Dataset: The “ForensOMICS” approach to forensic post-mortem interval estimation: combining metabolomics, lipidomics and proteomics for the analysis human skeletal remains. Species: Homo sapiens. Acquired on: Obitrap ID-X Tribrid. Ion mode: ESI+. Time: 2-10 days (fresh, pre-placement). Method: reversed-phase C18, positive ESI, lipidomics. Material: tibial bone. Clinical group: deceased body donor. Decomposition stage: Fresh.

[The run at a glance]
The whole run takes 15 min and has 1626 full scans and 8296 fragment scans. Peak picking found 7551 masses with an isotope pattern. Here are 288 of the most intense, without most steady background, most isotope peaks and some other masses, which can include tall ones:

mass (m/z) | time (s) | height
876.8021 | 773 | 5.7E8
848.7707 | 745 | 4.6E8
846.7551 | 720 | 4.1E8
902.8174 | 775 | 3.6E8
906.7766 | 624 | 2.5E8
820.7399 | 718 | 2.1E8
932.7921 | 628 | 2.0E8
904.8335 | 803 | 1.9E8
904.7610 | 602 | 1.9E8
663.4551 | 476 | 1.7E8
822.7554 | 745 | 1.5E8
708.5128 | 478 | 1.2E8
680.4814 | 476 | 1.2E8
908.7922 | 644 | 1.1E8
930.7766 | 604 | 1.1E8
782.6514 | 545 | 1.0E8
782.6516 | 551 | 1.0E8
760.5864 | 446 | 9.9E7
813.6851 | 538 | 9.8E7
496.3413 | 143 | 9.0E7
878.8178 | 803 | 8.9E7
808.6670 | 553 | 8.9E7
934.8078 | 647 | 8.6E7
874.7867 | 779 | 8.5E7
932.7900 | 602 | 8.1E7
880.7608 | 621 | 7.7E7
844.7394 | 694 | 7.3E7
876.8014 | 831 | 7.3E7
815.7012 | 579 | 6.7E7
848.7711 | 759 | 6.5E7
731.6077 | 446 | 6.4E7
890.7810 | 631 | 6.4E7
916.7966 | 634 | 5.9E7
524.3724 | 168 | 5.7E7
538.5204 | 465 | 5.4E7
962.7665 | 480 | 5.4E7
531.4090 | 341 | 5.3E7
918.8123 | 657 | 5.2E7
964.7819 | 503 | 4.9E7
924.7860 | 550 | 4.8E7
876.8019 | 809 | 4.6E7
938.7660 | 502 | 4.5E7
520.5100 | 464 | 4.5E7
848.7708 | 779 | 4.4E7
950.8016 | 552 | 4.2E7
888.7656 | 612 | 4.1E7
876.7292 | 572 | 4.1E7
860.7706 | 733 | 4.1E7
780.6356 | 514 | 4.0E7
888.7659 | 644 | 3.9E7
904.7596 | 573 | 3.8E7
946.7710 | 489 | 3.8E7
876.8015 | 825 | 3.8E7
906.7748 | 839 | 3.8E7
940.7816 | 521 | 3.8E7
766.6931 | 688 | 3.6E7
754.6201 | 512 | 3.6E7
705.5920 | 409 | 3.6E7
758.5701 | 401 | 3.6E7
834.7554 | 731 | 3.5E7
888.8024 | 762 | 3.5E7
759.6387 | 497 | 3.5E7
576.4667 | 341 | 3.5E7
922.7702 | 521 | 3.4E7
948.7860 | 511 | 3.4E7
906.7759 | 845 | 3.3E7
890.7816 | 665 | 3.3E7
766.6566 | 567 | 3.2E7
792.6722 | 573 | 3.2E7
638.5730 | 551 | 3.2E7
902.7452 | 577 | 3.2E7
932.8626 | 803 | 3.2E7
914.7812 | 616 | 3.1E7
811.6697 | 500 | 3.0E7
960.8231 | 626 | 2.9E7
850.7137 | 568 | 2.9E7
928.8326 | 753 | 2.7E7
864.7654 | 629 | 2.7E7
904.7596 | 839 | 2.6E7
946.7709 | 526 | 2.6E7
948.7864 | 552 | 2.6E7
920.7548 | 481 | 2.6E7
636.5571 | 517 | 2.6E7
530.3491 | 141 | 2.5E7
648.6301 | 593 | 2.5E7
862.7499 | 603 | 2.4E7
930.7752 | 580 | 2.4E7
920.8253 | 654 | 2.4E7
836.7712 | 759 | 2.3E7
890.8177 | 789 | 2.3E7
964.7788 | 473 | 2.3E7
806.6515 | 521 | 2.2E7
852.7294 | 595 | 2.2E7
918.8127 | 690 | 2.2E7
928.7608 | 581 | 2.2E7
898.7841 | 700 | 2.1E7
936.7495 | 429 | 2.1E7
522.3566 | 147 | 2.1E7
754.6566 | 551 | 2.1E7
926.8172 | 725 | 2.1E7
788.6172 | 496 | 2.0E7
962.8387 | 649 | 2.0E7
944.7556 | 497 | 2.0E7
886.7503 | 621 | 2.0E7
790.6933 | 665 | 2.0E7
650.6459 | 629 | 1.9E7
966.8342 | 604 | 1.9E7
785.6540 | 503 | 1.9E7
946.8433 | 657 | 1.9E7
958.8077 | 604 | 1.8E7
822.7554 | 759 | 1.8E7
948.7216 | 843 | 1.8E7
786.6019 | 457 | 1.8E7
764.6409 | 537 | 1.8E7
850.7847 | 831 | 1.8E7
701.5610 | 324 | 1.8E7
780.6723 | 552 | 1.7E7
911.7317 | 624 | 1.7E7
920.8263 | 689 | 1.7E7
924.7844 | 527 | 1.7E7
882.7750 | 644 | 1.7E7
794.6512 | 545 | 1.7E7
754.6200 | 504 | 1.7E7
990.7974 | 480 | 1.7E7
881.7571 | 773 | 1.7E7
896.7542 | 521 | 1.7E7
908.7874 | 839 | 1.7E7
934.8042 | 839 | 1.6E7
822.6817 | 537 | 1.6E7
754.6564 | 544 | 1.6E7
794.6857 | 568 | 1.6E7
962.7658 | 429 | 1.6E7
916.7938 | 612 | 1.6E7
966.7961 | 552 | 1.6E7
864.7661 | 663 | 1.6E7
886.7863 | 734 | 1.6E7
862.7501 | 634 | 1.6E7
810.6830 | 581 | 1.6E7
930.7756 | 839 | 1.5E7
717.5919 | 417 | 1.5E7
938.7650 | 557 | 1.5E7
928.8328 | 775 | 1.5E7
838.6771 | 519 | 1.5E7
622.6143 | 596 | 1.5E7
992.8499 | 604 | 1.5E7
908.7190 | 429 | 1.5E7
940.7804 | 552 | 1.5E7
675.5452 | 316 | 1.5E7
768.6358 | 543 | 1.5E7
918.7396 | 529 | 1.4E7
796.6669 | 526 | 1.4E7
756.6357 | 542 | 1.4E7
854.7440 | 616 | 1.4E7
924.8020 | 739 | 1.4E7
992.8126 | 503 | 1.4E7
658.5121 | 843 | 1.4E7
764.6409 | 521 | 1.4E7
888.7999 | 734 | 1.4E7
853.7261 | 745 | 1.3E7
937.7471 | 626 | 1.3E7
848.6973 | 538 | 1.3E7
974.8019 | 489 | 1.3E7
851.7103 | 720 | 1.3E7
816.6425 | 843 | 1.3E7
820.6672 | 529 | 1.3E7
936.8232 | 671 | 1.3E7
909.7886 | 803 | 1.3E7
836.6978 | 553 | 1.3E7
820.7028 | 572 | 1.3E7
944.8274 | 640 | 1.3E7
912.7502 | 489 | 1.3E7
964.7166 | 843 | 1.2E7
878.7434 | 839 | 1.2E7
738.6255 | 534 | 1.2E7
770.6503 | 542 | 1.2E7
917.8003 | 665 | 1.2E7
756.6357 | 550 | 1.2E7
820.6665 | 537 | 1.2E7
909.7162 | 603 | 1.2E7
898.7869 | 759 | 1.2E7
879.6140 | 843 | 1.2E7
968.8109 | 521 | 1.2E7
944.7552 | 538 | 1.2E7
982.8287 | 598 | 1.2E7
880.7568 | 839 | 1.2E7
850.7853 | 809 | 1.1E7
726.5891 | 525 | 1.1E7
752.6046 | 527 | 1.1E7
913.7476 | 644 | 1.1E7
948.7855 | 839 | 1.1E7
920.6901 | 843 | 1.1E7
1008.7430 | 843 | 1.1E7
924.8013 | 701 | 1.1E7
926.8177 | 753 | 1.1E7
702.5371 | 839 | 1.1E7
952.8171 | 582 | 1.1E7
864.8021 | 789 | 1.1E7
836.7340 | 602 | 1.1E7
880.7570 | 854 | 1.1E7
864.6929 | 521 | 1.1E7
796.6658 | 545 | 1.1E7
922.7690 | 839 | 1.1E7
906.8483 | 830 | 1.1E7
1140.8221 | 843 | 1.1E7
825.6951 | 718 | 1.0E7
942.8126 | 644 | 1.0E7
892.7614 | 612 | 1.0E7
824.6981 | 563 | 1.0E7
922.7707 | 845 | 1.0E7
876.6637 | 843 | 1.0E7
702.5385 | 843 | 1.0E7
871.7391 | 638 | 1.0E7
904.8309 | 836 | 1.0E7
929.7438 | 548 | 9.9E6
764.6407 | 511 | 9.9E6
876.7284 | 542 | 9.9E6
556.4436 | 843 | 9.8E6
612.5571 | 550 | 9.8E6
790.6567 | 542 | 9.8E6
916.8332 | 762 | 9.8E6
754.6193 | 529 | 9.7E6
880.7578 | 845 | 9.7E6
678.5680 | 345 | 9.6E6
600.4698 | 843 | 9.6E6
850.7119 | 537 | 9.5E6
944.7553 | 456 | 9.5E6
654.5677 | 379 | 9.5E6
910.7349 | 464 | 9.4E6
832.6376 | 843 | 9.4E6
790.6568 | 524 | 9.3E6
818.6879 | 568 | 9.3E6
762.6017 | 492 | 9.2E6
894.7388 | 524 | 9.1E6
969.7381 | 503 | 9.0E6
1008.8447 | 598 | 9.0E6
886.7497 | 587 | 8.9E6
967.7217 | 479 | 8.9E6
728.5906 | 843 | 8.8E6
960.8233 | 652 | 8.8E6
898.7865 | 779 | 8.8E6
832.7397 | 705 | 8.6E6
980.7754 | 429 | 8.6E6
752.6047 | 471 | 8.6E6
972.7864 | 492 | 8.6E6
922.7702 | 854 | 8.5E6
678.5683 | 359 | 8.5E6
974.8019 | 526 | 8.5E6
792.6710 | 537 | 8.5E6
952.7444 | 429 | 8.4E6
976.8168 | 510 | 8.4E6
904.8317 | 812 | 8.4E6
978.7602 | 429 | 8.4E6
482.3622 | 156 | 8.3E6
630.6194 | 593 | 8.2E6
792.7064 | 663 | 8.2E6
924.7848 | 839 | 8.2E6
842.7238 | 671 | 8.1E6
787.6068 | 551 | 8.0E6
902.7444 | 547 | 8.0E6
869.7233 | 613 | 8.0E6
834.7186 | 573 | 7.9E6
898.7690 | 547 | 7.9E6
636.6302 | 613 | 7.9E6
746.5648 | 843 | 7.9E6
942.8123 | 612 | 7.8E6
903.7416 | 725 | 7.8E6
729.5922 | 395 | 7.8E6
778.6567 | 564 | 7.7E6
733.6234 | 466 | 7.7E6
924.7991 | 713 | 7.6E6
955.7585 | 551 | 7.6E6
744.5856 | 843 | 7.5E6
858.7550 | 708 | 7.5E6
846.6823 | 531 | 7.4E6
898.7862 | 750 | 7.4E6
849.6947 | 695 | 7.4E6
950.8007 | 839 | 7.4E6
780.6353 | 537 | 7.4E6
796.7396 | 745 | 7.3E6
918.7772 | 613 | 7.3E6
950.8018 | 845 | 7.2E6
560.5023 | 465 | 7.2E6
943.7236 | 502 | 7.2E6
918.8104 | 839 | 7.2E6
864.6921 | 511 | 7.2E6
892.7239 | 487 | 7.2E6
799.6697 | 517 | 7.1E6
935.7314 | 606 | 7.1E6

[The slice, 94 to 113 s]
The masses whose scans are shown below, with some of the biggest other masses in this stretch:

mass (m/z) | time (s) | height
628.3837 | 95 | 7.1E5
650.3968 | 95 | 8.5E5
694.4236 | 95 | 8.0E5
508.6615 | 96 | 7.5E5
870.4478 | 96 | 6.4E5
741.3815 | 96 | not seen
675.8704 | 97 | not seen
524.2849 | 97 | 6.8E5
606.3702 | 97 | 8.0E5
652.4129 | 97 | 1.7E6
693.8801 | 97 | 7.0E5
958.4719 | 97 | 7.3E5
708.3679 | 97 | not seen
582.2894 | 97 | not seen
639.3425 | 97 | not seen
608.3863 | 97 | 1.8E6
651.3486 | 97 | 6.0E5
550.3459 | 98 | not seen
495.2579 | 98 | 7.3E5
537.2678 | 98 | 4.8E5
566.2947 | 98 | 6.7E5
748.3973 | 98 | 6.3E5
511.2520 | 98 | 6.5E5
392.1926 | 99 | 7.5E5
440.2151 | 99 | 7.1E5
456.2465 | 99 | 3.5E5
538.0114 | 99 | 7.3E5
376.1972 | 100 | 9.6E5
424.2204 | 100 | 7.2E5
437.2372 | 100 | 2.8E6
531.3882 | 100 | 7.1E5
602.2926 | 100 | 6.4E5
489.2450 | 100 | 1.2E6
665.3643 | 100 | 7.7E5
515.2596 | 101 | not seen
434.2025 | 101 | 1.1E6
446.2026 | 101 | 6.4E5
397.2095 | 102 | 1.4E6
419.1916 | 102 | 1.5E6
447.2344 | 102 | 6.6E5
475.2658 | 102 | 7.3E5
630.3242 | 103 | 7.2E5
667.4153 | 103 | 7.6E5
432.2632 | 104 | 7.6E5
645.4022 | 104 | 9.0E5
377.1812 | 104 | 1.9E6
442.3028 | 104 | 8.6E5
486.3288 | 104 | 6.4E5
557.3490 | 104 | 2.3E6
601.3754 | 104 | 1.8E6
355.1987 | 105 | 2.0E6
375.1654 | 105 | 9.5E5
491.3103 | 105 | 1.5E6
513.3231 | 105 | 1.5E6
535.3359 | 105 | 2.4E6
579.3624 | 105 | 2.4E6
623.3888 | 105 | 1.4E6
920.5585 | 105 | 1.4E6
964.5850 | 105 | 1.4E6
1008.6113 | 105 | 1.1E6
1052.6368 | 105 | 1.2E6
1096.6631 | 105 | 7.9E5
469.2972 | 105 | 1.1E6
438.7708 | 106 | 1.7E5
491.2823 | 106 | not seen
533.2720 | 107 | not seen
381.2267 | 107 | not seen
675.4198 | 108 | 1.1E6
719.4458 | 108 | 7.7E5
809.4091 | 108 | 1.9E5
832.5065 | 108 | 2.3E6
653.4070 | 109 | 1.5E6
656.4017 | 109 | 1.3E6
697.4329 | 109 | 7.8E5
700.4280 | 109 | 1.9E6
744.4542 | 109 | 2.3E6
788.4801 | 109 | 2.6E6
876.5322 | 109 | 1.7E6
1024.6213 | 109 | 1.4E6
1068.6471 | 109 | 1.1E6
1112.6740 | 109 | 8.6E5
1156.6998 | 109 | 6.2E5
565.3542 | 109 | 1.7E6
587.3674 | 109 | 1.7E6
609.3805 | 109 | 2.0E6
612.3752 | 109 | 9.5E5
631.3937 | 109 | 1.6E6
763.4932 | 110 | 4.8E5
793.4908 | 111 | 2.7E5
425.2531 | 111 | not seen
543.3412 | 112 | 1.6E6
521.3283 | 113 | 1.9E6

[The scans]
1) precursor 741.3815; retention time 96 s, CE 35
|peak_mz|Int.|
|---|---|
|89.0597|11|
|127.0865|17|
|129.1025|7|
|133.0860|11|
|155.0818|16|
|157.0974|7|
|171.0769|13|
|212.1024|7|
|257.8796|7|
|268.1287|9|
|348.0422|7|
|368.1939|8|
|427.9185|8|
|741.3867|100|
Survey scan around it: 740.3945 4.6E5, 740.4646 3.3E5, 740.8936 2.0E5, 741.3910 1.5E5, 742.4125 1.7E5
Fragments with one fitting formula: 157.0974 C7H13N2O2+, 155.0818 C7H11N2O2+, 129.1025 C6H13N2O+, 127.0865 C6H11N2O+, 89.0597 C4H9O2+. Often a marker: 89.0597 (polyethylene glycol unit); isomers are possible.

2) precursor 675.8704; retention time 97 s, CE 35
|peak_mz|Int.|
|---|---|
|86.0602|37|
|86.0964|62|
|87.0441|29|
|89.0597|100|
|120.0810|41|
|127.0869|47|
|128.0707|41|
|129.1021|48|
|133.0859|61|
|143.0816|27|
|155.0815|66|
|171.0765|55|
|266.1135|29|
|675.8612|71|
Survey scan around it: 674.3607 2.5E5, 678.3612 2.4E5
Fragments with one fitting formula: 171.0765 C7H11N2O3+, 155.0815 C7H11N2O2+, 143.0816 C6H11N2O2+, 129.1021 C6H13N2O+, 128.0707 C6H10NO2+, 127.0869 C6H11N2O+, 120.0810 C8H10N+, 89.0597 C4H9O2+, 87.0441 C4H7O2+, 86.0964 C5H12N+, 86.0602 C4H8NO+. Often a marker: 120.0810 (phenylalanine immonium), 89.0597 (polyethylene glycol unit), 86.0964 (leucine or isoleucine immonium); isomers are possible.

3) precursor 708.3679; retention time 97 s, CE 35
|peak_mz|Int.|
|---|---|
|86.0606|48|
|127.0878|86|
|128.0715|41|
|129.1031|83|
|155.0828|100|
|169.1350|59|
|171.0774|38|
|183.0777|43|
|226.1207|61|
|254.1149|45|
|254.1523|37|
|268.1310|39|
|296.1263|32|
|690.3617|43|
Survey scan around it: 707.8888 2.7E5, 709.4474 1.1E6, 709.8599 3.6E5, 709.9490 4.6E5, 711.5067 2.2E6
Fragments with one fitting formula: 86.0606 C4H8NO+.

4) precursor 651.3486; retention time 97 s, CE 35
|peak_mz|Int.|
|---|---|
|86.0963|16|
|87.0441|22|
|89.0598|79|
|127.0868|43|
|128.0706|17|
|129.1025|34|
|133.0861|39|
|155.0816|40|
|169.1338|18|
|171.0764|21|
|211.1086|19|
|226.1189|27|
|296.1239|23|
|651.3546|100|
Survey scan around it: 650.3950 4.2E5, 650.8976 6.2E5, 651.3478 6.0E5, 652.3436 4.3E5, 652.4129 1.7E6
Fragments with one fitting formula: 171.0764 C7H11N2O3+, 169.1338 C9H17N2O+, 155.0816 C7H11N2O2+, 129.1025 C6H13N2O+, 128.0706 C6H10NO2+, 127.0868 C6H11N2O+, 89.0598 C4H9O2+, 87.0441 C4H7O2+, 86.0963 C5H12N+. Often a marker: 89.0598 (polyethylene glycol unit), 86.0963 (leucine or isoleucine immonium); isomers are possible. The spectrum may be mixed.

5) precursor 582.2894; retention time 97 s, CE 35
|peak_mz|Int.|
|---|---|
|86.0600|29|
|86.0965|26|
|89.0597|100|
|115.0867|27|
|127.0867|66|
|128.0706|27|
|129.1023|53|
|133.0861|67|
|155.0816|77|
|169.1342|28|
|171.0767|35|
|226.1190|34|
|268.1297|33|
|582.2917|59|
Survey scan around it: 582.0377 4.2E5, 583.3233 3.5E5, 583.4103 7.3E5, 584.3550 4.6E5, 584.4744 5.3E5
Fragments with one fitting formula: 171.0767 C7H11N2O3+, 169.1342 C9H17N2O+, 155.0816 C7H11N2O2+, 129.1023 C6H13N2O+, 128.0706 C6H10NO2+, 127.0867 C6H11N2O+, 115.0867 C5H11N2O+, 89.0597 C4H9O2+, 86.0965 C5H12N+, 86.0600 C4H8NO+. Often a marker: 89.0597 (polyethylene glycol unit), 86.0965 (leucine or isoleucine immonium); isomers are possible. Formula candidates: C25H40N7O9+ 0.13.

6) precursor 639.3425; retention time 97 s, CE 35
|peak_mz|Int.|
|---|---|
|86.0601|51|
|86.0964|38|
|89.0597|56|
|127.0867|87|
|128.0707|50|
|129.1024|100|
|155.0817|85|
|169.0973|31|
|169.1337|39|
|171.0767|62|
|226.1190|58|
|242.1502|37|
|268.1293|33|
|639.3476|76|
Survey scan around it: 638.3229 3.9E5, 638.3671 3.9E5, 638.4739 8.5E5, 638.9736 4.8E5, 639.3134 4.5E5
Fragments with one fitting formula: 171.0767 C7H11N2O3+, 169.1337 C9H17N2O+, 169.0973 C8H13N2O2+, 155.0817 C7H11N2O2+, 129.1024 C6H13N2O+, 128.0707 C6H10NO2+, 127.0867 C6H11N2O+, 89.0597 C4H9O2+, 86.0964 C5H12N+, 86.0601 C4H8NO+. Often a marker: 89.0597 (polyethylene glycol unit), 86.0964 (leucine or isoleucine immonium); isomers are possible.

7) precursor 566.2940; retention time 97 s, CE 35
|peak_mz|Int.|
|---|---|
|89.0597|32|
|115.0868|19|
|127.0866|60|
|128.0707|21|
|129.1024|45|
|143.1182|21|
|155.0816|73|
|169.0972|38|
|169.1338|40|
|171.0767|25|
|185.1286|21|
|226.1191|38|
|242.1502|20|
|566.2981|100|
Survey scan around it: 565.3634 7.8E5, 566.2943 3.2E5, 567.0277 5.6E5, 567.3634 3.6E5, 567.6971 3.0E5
Fragments with one fitting formula: 171.0767 C7H11N2O3+, 169.1338 C9H17N2O+, 169.0972 C8H13N2O2+, 155.0816 C7H11N2O2+, 143.1182 C7H15N2O+, 129.1024 C6H13N2O+, 128.0707 C6H10NO2+, 127.0866 C6H11N2O+, 115.0868 C5H11N2O+, 89.0597 C4H9O2+. Often a marker: 89.0597 (polyethylene glycol unit); isomers are possible.

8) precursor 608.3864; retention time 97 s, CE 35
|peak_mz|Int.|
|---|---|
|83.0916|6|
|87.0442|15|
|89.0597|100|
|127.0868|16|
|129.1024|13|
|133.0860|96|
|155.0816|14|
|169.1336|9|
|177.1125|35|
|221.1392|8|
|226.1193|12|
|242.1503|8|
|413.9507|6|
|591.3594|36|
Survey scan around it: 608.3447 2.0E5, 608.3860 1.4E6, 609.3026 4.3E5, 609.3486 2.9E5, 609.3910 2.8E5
Tentative: HO-PEG13-OH (C26H54O14, [M+NH4]+), OCCOCCOCCOCCOCCOCCOCCOCCOCCOCCOCCOCCOCCO, or a close isomer.
Peak assignments:
m/z 221.1392 C10H21O5+
m/z 177.1125 C8H17O4+
m/z 89.0597 C4H9O2+
m/z 87.0442 C4H7O2+

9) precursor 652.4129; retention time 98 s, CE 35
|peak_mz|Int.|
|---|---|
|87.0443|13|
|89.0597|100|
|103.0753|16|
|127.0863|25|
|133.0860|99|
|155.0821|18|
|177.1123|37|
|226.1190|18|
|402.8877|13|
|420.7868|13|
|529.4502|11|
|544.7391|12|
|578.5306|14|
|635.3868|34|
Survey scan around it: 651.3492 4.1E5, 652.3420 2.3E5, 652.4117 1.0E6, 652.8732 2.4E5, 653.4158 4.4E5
[M+NH4]+ of C28H58O15; best candidate, uncertain: HO-PEG14-OH, OCCOCCOCCOCCOCCOCCOCCOCCOCCOCCOCCOCCOCCOCCO. Confidence 0.59. Class: Organooxygen compounds.
Peak assignments:
m/z 635.3868 C28H59O15+
m/z 226.1190 C12H18O4+•
m/z 177.1123 C8H17O4+
m/z 103.0753 C5H11O2+
m/z 89.0597 C4H9O2+
m/z 87.0443 C4H7O2+
Ranked candidates for C28H58O15 [M+NH4]+:
HO-PEG14-OH, OCCOCCOCCOCCOCCOCCOCCOCCOCCOCCOCCOCCOCCOCCO: 0.59
other: 0.41

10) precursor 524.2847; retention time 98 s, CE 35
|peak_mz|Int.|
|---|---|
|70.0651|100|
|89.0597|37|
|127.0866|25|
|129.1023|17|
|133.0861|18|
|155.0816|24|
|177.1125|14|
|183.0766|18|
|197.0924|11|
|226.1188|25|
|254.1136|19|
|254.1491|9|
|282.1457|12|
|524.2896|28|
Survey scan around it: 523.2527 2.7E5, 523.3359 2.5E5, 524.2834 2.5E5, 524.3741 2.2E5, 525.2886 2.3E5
Fragments with one fitting formula: 155.0816 C7H11N2O2+, 129.1023 C6H13N2O+, 127.0866 C6H11N2O+, 89.0597 C4H9O2+, 70.0651 C4H8N+. Often a marker: 89.0597 (polyethylene glycol unit), 70.0651 (proline immonium); isomers are possible. The spectrum may be mixed.

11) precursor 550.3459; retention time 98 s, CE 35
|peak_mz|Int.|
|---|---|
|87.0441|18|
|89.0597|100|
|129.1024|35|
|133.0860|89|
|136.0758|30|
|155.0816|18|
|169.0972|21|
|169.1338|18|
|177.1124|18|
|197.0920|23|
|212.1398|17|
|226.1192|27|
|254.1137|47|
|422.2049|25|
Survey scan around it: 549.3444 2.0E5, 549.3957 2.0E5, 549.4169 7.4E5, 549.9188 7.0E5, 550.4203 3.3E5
Formula candidates: C24H48N5O9+ 0.63. If C24H48N5O9+: assigned product ions: 254.1137 C11H16N3O4+, 226.1192 C10H16N3O3+, 212.1398 C10H18N3O2+, 197.0920 C9H13N2O3+, 177.1124 C8H17O4+, 169.1338 C9H17N2O+, 169.0972 C8H13N2O2+, 155.0816 C7H11N2O2+, 136.0758 C8H10NO+, 129.1024 C6H13N2O+, 89.0597 C4H9O2+, 87.0441 C4H7O2+.

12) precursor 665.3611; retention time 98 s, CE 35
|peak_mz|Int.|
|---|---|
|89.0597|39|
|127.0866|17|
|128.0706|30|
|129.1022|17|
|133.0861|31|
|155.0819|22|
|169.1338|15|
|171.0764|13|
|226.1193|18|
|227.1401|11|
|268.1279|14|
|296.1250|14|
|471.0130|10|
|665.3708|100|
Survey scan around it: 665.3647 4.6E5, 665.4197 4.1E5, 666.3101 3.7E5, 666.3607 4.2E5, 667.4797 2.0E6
Fragments with one fitting formula: 171.0764 C7H11N2O3+, 169.1338 C9H17N2O+, 155.0819 C7H11N2O2+, 129.1022 C6H13N2O+, 128.0706 C6H10NO2+, 127.0866 C6H11N2O+, 89.0597 C4H9O2+. Often a marker: 89.0597 (polyethylene glycol unit); isomers are possible.

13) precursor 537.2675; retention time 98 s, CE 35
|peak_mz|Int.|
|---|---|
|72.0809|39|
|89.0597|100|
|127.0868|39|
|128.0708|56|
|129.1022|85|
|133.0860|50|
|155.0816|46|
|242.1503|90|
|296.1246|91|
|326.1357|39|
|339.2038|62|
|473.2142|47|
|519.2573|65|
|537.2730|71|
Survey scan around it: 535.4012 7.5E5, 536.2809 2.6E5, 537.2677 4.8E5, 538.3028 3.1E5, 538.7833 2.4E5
Mass differences fit H2O to 519.2573. Fragments with one fitting formula: 155.0816 C7H11N2O2+, 129.1022 C6H13N2O+, 128.0708 C6H10NO2+, 127.0868 C6H11N2O+, 89.0597 C4H9O2+, 72.0809 C4H10N+. Often a marker: 89.0597 (polyethylene glycol unit); isomers are possible. Formula candidates: C24H37N6O8+ 0.34.

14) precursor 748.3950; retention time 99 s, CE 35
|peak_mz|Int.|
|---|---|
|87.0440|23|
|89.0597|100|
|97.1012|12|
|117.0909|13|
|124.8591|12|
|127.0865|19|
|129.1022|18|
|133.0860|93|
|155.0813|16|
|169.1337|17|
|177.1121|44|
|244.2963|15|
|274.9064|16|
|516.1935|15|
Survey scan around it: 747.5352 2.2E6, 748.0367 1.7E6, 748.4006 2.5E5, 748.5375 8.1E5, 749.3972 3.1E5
Fragments with one fitting formula: 169.1337 C9H17N2O+, 129.1022 C6H13N2O+, 127.0865 C6H11N2O+, 117.0909 C6H13O2+, 97.1012 C7H13+, 89.0597 C4H9O2+, 87.0440 C4H7O2+. Often a marker: 89.0597 (polyethylene glycol unit); isomers are possible. The spectrum may be mixed.

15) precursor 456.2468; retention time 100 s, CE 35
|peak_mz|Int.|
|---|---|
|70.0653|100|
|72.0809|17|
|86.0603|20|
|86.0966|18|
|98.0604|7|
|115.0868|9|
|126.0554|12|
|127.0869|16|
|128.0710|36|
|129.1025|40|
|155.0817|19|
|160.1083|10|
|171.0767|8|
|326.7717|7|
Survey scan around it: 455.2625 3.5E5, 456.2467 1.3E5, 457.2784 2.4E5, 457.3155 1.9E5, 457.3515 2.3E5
Fragments with one fitting formula: 171.0767 C7H11N2O3+, 155.0817 C7H11N2O2+, 129.1025 C6H13N2O+, 128.0710 C6H10NO2+, 127.0869 C6H11N2O+, 126.0554 C6H8NO2+, 115.0868 C5H11N2O+, 98.0604 C5H8NO+, 86.0966 C5H12N+, 86.0603 C4H8NO+, 72.0809 C4H10N+, 70.0653 C4H8N+. Often a marker: 86.0966 (leucine or isoleucine immonium), 70.0653 (proline immonium); isomers are possible. The spectrum may be mixed.

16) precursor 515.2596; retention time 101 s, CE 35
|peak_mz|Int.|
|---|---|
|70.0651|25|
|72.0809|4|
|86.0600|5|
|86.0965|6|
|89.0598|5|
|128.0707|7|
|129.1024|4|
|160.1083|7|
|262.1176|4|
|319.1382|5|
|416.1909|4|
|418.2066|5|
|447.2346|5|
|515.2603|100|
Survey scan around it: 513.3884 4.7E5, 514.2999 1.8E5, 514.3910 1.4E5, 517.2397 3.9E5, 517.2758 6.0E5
Fragments with one fitting formula: 129.1024 C6H13N2O+, 128.0707 C6H10NO2+, 89.0598 C4H9O2+, 86.0965 C5H12N+, 86.0600 C4H8NO+, 72.0809 C4H10N+, 70.0651 C4H8N+. Often a marker: 89.0598 (polyethylene glycol unit), 86.0965 (leucine or isoleucine immonium), 70.0651 (proline immonium); isomers are possible.

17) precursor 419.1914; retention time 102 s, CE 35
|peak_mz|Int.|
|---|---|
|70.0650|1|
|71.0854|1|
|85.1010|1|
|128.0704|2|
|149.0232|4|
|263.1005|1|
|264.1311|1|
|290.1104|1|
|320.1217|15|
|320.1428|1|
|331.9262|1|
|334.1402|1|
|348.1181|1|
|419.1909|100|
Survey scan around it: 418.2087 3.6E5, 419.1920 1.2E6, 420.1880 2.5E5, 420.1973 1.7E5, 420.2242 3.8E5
Fragments with one fitting formula: 128.0704 C6H10NO2+, 85.1010 C6H13+, 71.0854 C5H11+, 70.0650 C4H8N+.

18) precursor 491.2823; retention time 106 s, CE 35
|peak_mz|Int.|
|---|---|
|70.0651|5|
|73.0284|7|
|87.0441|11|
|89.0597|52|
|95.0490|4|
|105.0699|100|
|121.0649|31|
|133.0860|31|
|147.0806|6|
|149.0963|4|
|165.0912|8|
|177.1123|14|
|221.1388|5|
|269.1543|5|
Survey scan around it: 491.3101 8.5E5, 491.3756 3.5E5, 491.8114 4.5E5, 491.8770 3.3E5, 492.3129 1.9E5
Best ion formula, uncertain: C22H44NaO10+. This ion alone may not settle the call. Confidence 0.54.
Peak assignments:
m/z 269.1543 C18H21O2+
m/z 221.1388 C10H21O5+
m/z 177.1123 C8H17O4+
m/z 165.0912 C10H13O2+
m/z 147.0806 C10H11O+
m/z 121.0649 C8H9O+
m/z 105.0699 C8H9+
m/z 95.0490 C6H7O+
m/z 89.0597 C4H9O2+
m/z 87.0441 C4H7O2+
m/z 73.0284 C3H5O2+

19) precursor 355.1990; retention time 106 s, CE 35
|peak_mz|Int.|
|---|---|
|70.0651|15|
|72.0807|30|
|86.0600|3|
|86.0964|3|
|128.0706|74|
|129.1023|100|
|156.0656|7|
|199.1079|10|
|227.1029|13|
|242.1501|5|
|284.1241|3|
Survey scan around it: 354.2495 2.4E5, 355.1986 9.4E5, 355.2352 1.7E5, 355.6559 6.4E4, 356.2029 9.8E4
Best ion formula, uncertain: C16H27N4O5+. This ion alone may not settle the call. Confidence 0.73.
Peak assignments:
m/z 242.1501 C11H20N3O3+
m/z 227.1029 C10H15N2O4+
m/z 199.1079 C9H15N2O3+
m/z 156.0656 C7H10NO3+
m/z 129.1023 C6H13N2O+
m/z 128.0706 C6H10NO2+
m/z 72.0807 C4H10N+
m/z 70.0651 C4H8N+

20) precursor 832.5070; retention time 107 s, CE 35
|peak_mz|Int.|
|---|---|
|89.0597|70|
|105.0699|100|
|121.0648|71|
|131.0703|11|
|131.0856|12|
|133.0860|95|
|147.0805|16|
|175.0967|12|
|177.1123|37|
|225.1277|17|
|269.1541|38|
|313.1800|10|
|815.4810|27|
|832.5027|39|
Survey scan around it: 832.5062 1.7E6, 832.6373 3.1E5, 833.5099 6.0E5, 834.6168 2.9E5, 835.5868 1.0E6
Likely formula C42H70O15 ([M+NH4]+, ion C42H74NO15+). Confidence 0.82.
Peak assignments:
m/z 832.5027 C42H74NO15+ precursor
m/z 815.4810 C42H71O15+
m/z 313.1800 C20H25O3+
m/z 269.1541 C18H21O2+
m/z 225.1277 C16H17O+
m/z 177.1123 C8H17O4+
m/z 175.0967 C8H15O4+
m/z 147.0805 C10H11O+
m/z 131.0856 C10H11+
m/z 131.0703 C6H11O3+
m/z 121.0648 C8H9O+
m/z 105.0699 C8H9+
m/z 89.0597 C4H9O2+

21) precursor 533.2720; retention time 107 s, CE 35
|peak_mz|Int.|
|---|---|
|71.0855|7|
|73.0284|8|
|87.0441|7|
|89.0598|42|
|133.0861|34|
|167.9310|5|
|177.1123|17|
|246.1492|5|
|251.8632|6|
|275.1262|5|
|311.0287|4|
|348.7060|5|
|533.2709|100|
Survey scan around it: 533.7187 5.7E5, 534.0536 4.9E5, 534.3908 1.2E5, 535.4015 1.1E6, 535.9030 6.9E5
Best ion formula, uncertain: C27H42NaO9+. The call may need more than this one scan. Confidence 0.54.
Peak assignments:
m/z 533.2709 C27H42NaO9+ precursor
m/z 275.1262 C14H20NaO4+
m/z 177.1123 C8H17O4+
m/z 89.0598 C4H9O2+
m/z 87.0441 C4H7O2+
m/z 73.0284 C3H5O2+
m/z 71.0855 C5H11+

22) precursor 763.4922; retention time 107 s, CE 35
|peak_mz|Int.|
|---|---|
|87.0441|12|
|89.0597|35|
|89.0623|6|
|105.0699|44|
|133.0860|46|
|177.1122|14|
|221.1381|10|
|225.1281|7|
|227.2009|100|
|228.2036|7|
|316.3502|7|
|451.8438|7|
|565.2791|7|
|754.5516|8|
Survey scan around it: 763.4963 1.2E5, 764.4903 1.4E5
Fragments with one fitting formula: 105.0699 C8H9+, 89.0597 C4H9O2+, 87.0441 C4H7O2+. Often a marker: 89.0597 (polyethylene glycol unit); isomers are possible.

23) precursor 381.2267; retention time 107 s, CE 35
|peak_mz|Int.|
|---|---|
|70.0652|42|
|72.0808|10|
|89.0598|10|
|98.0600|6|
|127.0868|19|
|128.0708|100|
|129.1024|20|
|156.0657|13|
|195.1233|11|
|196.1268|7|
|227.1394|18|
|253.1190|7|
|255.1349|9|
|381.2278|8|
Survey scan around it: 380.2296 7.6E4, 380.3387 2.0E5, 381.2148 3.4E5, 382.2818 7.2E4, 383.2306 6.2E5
Fragments with one fitting formula: 156.0657 C7H10NO3+, 129.1024 C6H13N2O+, 128.0708 C6H10NO2+, 127.0868 C6H11N2O+, 98.0600 C5H8NO+, 89.0598 C4H9O2+, 72.0808 C4H10N+, 70.0652 C4H8N+. Often a marker: 70.0652 (proline immonium); isomers are possible.

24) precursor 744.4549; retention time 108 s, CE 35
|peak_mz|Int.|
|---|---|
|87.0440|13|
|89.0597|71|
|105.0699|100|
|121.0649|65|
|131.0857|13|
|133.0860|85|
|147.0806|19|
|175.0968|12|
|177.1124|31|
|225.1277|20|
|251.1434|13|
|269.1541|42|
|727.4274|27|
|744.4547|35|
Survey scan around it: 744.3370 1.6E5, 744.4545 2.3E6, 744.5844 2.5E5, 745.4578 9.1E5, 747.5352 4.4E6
Likely formula C38H62O13 ([M+NH4]+, ion C38H66NO13+). Confidence 0.89.
Peak assignments:
m/z 744.4547 C38H66NO13+ precursor
m/z 727.4274 C38H63O13+
m/z 269.1541 C18H21O2+
m/z 251.1434 C18H19O+
m/z 225.1277 C16H17O+
m/z 177.1124 C8H17O4+
m/z 175.0968 C8H15O4+
m/z 147.0806 C10H11O+
m/z 131.0857 C10H11+
m/z 121.0649 C8H9O+
m/z 105.0699 C8H9+
m/z 89.0597 C4H9O2+
m/z 87.0440 C4H7O2+

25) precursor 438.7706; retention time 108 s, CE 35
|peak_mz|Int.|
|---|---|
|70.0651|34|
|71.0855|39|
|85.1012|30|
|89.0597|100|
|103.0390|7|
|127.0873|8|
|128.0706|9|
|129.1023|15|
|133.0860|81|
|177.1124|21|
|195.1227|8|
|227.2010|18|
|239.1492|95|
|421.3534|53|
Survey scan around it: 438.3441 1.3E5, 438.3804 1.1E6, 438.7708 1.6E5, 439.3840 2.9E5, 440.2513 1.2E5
Fragments with one fitting formula: 129.1023 C6H13N2O+, 128.0706 C6H10NO2+, 127.0873 C6H11N2O+, 103.0390 C4H7O3+, 89.0597 C4H9O2+, 85.1012 C6H13+, 71.0855 C5H11+, 70.0651 C4H8N+. Often a marker: 89.0597 (polyethylene glycol unit), 70.0651 (proline immonium); isomers are possible. The spectrum may be mixed.

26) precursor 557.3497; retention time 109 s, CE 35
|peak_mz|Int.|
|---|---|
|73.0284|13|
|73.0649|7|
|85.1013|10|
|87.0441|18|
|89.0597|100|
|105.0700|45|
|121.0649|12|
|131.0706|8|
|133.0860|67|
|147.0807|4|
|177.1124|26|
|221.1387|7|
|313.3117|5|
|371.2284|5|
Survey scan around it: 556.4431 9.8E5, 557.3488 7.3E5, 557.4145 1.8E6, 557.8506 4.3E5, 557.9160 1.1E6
Fragments with one fitting formula: 131.0706 C6H11O3+, 121.0649 C8H9O+, 105.0700 C8H9+, 89.0597 C4H9O2+, 87.0441 C4H7O2+, 85.1013 C6H13+, 73.0649 C4H9O+, 73.0284 C3H5O2+. Often a marker: 89.0597 (polyethylene glycol unit); isomers are possible. Formula candidates: C33H49O7+ 0.19. The spectrum may be mixed.

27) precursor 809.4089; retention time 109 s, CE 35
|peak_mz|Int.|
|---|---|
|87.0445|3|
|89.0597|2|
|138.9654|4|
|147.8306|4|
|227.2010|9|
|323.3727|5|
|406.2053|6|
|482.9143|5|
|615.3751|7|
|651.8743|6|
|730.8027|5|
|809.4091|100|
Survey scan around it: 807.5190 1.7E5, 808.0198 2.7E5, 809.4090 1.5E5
Best ion formula, uncertain: C40H66KO14+. This ion alone may not settle the call.

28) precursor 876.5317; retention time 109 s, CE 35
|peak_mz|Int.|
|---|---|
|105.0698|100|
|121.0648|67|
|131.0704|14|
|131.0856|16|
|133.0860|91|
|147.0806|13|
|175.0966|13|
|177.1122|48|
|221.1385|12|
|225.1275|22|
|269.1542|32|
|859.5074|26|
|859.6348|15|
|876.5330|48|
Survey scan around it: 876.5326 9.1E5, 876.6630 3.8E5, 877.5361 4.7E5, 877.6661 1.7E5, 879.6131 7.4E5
Best ion formula, uncertain: C44H78NO16+. Confidence 0.71.
Peak assignments:
m/z 876.5330 C44H78NO16+ precursor
m/z 859.5074 C44H75O16+
m/z 269.1542 C18H21O2+
m/z 225.1275 C16H17O+
m/z 221.1385 C10H21O5+
m/z 177.1122 C8H17O4+
m/z 175.0966 C8H15O4+
m/z 147.0806 C10H11O+
m/z 131.0856 C10H11+
m/z 131.0704 C6H11O3+
m/z 121.0648 C8H9O+
m/z 105.0698 C8H9+
Ranked candidates for C44H74O16 [M+NH4]+:
OCCOCCOCCOCCOCCOCCOCCOCCOCCOCCOCCOCCOCCOCCOCCOc1ccc(CCc2ccccc2)cc1 (in silico): 0.06
CC(c1ccccc1)c1ccc(OCCOCCOCCOCCOCCOCCOCCOCCOCCOCCOCCOCCOCCOCCOCCO)cc1 (in silico): 0.04
other: 0.90

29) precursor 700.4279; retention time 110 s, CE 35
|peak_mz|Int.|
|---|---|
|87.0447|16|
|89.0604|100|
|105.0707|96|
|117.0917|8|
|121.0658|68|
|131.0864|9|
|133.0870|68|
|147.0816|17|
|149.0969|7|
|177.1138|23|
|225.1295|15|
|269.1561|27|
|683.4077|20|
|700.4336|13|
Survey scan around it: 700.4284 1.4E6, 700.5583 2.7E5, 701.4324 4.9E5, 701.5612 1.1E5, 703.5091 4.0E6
Fragments with one fitting formula: 117.0917 C6H13O2+, 89.0604 C4H9O2+, 87.0447 C4H7O2+. Often a marker: 89.0604 (polyethylene glycol unit); isomers are possible.

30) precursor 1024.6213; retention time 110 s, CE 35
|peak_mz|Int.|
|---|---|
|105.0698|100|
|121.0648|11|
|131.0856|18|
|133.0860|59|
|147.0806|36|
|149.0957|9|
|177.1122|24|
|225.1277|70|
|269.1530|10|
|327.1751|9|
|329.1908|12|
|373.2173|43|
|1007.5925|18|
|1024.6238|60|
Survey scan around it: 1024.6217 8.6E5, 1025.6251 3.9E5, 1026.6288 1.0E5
Mass differences fit NH3 to 1007.5925. Fragments with one fitting formula: 131.0856 C10H11+, 121.0648 C8H9O+, 105.0698 C8H9+.

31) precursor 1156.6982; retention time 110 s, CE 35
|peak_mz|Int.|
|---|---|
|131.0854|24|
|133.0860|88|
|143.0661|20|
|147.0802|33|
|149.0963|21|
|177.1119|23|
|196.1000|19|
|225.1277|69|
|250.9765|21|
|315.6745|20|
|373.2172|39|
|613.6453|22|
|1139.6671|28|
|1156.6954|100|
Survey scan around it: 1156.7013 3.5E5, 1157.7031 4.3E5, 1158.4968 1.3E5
Mass differences fit NH3 to 1139.6671. Fragments with one fitting formula: 149.0963 C10H13O+, 131.0854 C10H11+.

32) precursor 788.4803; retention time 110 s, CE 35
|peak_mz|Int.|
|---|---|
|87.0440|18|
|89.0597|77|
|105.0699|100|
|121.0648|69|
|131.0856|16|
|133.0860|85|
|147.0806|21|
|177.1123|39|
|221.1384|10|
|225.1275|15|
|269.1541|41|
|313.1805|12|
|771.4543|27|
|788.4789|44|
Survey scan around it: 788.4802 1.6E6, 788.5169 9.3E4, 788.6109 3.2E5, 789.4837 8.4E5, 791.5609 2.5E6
Likely formula C40H66O14 ([M+NH4]+, ion C40H70NO14+). Confidence 0.79.
Peak assignments:
m/z 788.4789 C40H70NO14+ precursor
m/z 771.4543 C40H67O14+
m/z 313.1805 C20H25O3+
m/z 269.1541 C18H21O2+
m/z 225.1275 C16H17O+
m/z 221.1384 C10H21O5+
m/z 177.1123 C8H17O4+
m/z 147.0806 C10H11O+
m/z 131.0856 C10H11+
m/z 121.0648 C8H9O+
m/z 105.0699 C8H9+
m/z 89.0597 C4H9O2+
m/z 87.0440 C4H7O2+

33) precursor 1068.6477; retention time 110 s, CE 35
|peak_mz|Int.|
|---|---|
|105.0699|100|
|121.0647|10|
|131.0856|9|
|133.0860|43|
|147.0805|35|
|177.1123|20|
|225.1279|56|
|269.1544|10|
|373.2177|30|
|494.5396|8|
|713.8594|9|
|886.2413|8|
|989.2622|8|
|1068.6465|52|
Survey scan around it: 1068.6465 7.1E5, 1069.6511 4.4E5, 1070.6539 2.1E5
Fragments with one fitting formula: 131.0856 C10H11+, 121.0647 C8H9O+, 105.0699 C8H9+.

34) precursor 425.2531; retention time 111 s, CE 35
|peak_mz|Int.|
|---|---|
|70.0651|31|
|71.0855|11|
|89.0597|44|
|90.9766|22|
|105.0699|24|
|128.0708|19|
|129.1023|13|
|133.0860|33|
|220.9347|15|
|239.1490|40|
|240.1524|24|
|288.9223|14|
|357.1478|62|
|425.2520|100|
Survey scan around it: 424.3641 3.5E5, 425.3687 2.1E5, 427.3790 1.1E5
Fragments with one fitting formula: 129.1023 C6H13N2O+, 128.0708 C6H10NO2+, 105.0699 C8H9+, 89.0597 C4H9O2+, 71.0855 C5H11+, 70.0651 C4H8N+. Often a marker: 89.0597 (polyethylene glycol unit), 70.0651 (proline immonium); isomers are possible.

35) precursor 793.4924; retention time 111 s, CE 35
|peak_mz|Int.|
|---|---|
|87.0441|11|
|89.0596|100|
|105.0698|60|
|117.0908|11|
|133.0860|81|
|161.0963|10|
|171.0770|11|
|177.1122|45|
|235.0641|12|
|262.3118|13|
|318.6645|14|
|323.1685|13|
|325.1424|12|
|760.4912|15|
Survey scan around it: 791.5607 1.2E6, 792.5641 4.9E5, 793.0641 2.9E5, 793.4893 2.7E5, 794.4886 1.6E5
Fragments with one fitting formula: 105.0698 C8H9+, 89.0596 C4H9O2+, 87.0441 C4H7O2+. Often a marker: 89.0596 (polyethylene glycol unit); isomers are possible. The spectrum may be mixed.

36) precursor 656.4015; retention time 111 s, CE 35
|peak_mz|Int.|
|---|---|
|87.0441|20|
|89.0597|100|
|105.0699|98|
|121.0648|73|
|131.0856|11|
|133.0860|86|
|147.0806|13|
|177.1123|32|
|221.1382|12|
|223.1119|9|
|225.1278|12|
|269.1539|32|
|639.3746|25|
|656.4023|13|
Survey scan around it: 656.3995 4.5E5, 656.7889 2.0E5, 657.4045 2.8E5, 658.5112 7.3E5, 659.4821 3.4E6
Likely formula C34H54O11 ([M+NH4]+, ion C34H58NO11+). Confidence 0.97.
Peak assignments:
m/z 656.4023 C34H58NO11+ precursor
m/z 639.3746 C34H55O11+
m/z 269.1539 C18H21O2+
m/z 225.1278 C16H17O+
m/z 223.1119 C16H15O+
m/z 221.1382 C10H21O5+
m/z 177.1123 C8H17O4+
m/z 147.0806 C10H11O+
m/z 131.0856 C10H11+
m/z 121.0648 C8H9O+
m/z 105.0699 C8H9+
m/z 89.0597 C4H9O2+
m/z 87.0441 C4H7O2+
Ranked candidates for C34H54O11 [M+NH4]+:
CC(c1ccccc1)c1ccc(OCCOCCOCCOCCOCCOCCOCCOCCOCCOCCO)cc1 (in silico): 0.08
CC(c1ccccc1)c1ccccc1OCCOCCOCCOCCOCCOCCOCCOCCOCCOCCO (in silico): 0.03
other: 0.89

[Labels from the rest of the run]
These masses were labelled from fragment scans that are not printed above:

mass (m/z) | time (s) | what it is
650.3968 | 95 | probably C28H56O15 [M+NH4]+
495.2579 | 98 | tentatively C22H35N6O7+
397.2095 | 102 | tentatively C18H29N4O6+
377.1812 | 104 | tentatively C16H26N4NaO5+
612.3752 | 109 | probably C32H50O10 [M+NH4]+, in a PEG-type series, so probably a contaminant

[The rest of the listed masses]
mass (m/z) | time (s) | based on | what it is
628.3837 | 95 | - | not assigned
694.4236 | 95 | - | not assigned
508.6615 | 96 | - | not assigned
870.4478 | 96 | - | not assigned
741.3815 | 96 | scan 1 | not assigned
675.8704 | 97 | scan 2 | not assigned
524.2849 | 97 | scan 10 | not assigned
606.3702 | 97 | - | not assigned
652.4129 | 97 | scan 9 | tentatively HO-PEG14-OH, C28H58O15 [M+NH4]+, usually a lab contaminant
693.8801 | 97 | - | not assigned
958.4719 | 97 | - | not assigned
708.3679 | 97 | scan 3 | not assigned
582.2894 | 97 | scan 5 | not assigned
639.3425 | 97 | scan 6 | not assigned
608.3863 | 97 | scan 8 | tentatively HO-PEG13-OH or an isomer, C26H54O14 [M+NH4]+, usually a lab contaminant
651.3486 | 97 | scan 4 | not assigned
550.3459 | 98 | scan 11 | not assigned
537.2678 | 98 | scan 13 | not assigned
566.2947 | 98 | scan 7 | not assigned
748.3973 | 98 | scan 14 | not assigned
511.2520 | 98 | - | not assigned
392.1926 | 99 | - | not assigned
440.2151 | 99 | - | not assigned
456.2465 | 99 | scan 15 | not assigned
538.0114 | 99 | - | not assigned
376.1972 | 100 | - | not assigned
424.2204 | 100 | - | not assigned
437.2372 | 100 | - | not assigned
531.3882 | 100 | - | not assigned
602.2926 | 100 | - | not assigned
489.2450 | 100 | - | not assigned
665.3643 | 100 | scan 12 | not assigned
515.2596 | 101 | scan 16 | not assigned
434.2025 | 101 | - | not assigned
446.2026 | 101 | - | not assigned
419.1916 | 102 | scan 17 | not assigned
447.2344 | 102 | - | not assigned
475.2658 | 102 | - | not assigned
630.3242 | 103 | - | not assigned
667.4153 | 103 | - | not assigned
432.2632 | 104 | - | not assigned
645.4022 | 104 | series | probably a PEG-type polymer or detergent, in a series 44.026 Da apart in neutral mass
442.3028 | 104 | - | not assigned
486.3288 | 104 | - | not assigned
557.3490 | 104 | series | probably a PEG-type polymer or detergent, in a series 44.026 Da apart in neutral mass
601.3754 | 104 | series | probably a PEG-type polymer or detergent, in a series 44.026 Da apart in neutral mass
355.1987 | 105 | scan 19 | tentatively C16H27N4O5+
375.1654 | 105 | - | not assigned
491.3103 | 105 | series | probably a PEG-type polymer or detergent, in a series 44.026 Da apart in neutral mass
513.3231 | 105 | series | probably a PEG-type polymer or detergent, in a series 44.026 Da apart in neutral mass
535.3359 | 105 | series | probably a PEG-type polymer or detergent, in a series 44.026 Da apart in neutral mass
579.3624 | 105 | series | probably a PEG-type polymer or detergent, in a series 44.026 Da apart in neutral mass
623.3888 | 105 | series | probably a PEG-type polymer or detergent, in a series 44.026 Da apart in neutral mass
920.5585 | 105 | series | probably a PEG-type polymer or detergent, in a series 44.026 Da apart in neutral mass
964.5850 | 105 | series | probably a PEG-type polymer or detergent, in a series 44.026 Da apart in neutral mass
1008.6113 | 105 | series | probably a PEG-type polymer or detergent, in a series 44.026 Da apart in neutral mass
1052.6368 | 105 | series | probably a PEG-type polymer or detergent, in a series 44.026 Da apart in neutral mass
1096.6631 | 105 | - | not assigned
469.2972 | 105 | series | probably a PEG-type polymer or detergent, in a series 44.026 Da apart in neutral mass
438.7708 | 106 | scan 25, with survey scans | probably an isotope peak of 438.2718
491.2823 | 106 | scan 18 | tentatively C22H44NaO10+ (not in the survey scan, so doubtful)
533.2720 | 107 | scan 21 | tentatively C27H42NaO9+ (not in the survey scan, so doubtful)
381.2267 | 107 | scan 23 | not assigned
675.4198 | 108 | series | probably a PEG-type polymer or detergent, in a series 44.026 Da apart in neutral mass
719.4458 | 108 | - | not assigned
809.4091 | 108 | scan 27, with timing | probably [M+K]+ of the molecule that gives 788.4801 (C40H66O14), in a PEG-type series, so probably a contaminant
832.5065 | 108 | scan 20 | probably C42H70O15 [M+NH4]+, in a PEG-type series, so probably a contaminant
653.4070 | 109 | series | probably a PEG-type polymer or detergent, in a series 44.026 Da apart in neutral mass
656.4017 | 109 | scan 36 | probably C34H54O11 [M+NH4]+, in a PEG-type series, so probably a contaminant
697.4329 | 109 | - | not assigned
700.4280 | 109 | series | probably a PEG-type polymer or detergent, in a series 44.026 Da apart in neutral mass
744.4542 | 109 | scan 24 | probably C38H62O13 [M+NH4]+, in a PEG-type series, so probably a contaminant
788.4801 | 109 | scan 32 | probably C40H66O14 [M+NH4]+, in a PEG-type series, so probably a contaminant
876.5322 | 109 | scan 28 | tentatively C44H78NO16+, in a PEG-type series, so probably a contaminant
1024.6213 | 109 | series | probably a PEG-type polymer or detergent, in a series 44.026 Da apart in neutral mass
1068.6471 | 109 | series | probably a PEG-type polymer or detergent, in a series 44.026 Da apart in neutral mass
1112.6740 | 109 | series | probably a PEG-type polymer or detergent, in a series 44.026 Da apart in neutral mass
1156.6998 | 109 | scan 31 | not assigned
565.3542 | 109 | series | probably a PEG-type polymer or detergent, in a series 44.026 Da apart in neutral mass
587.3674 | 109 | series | probably a PEG-type polymer or detergent, in a series 44.026 Da apart in neutral mass
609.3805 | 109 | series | probably a PEG-type polymer or detergent, in a series 44.026 Da apart in neutral mass
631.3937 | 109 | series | probably a PEG-type polymer or detergent, in a series 44.026 Da apart in neutral mass
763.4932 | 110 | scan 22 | not assigned
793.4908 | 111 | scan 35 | not assigned
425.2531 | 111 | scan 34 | not assigned
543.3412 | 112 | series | probably a PEG-type polymer or detergent, in a series 44.026 Da apart in neutral mass
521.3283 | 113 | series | probably a PEG-type polymer or detergent, in a series 44.026 Da apart in neutral mass

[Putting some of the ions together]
- At 109 s, 2 masses probably come from one molecule, C40H66O14, in a PEG-type series, so probably a contaminant: 788.4801 [M+NH4]+ and 809.4091 [M+K]+.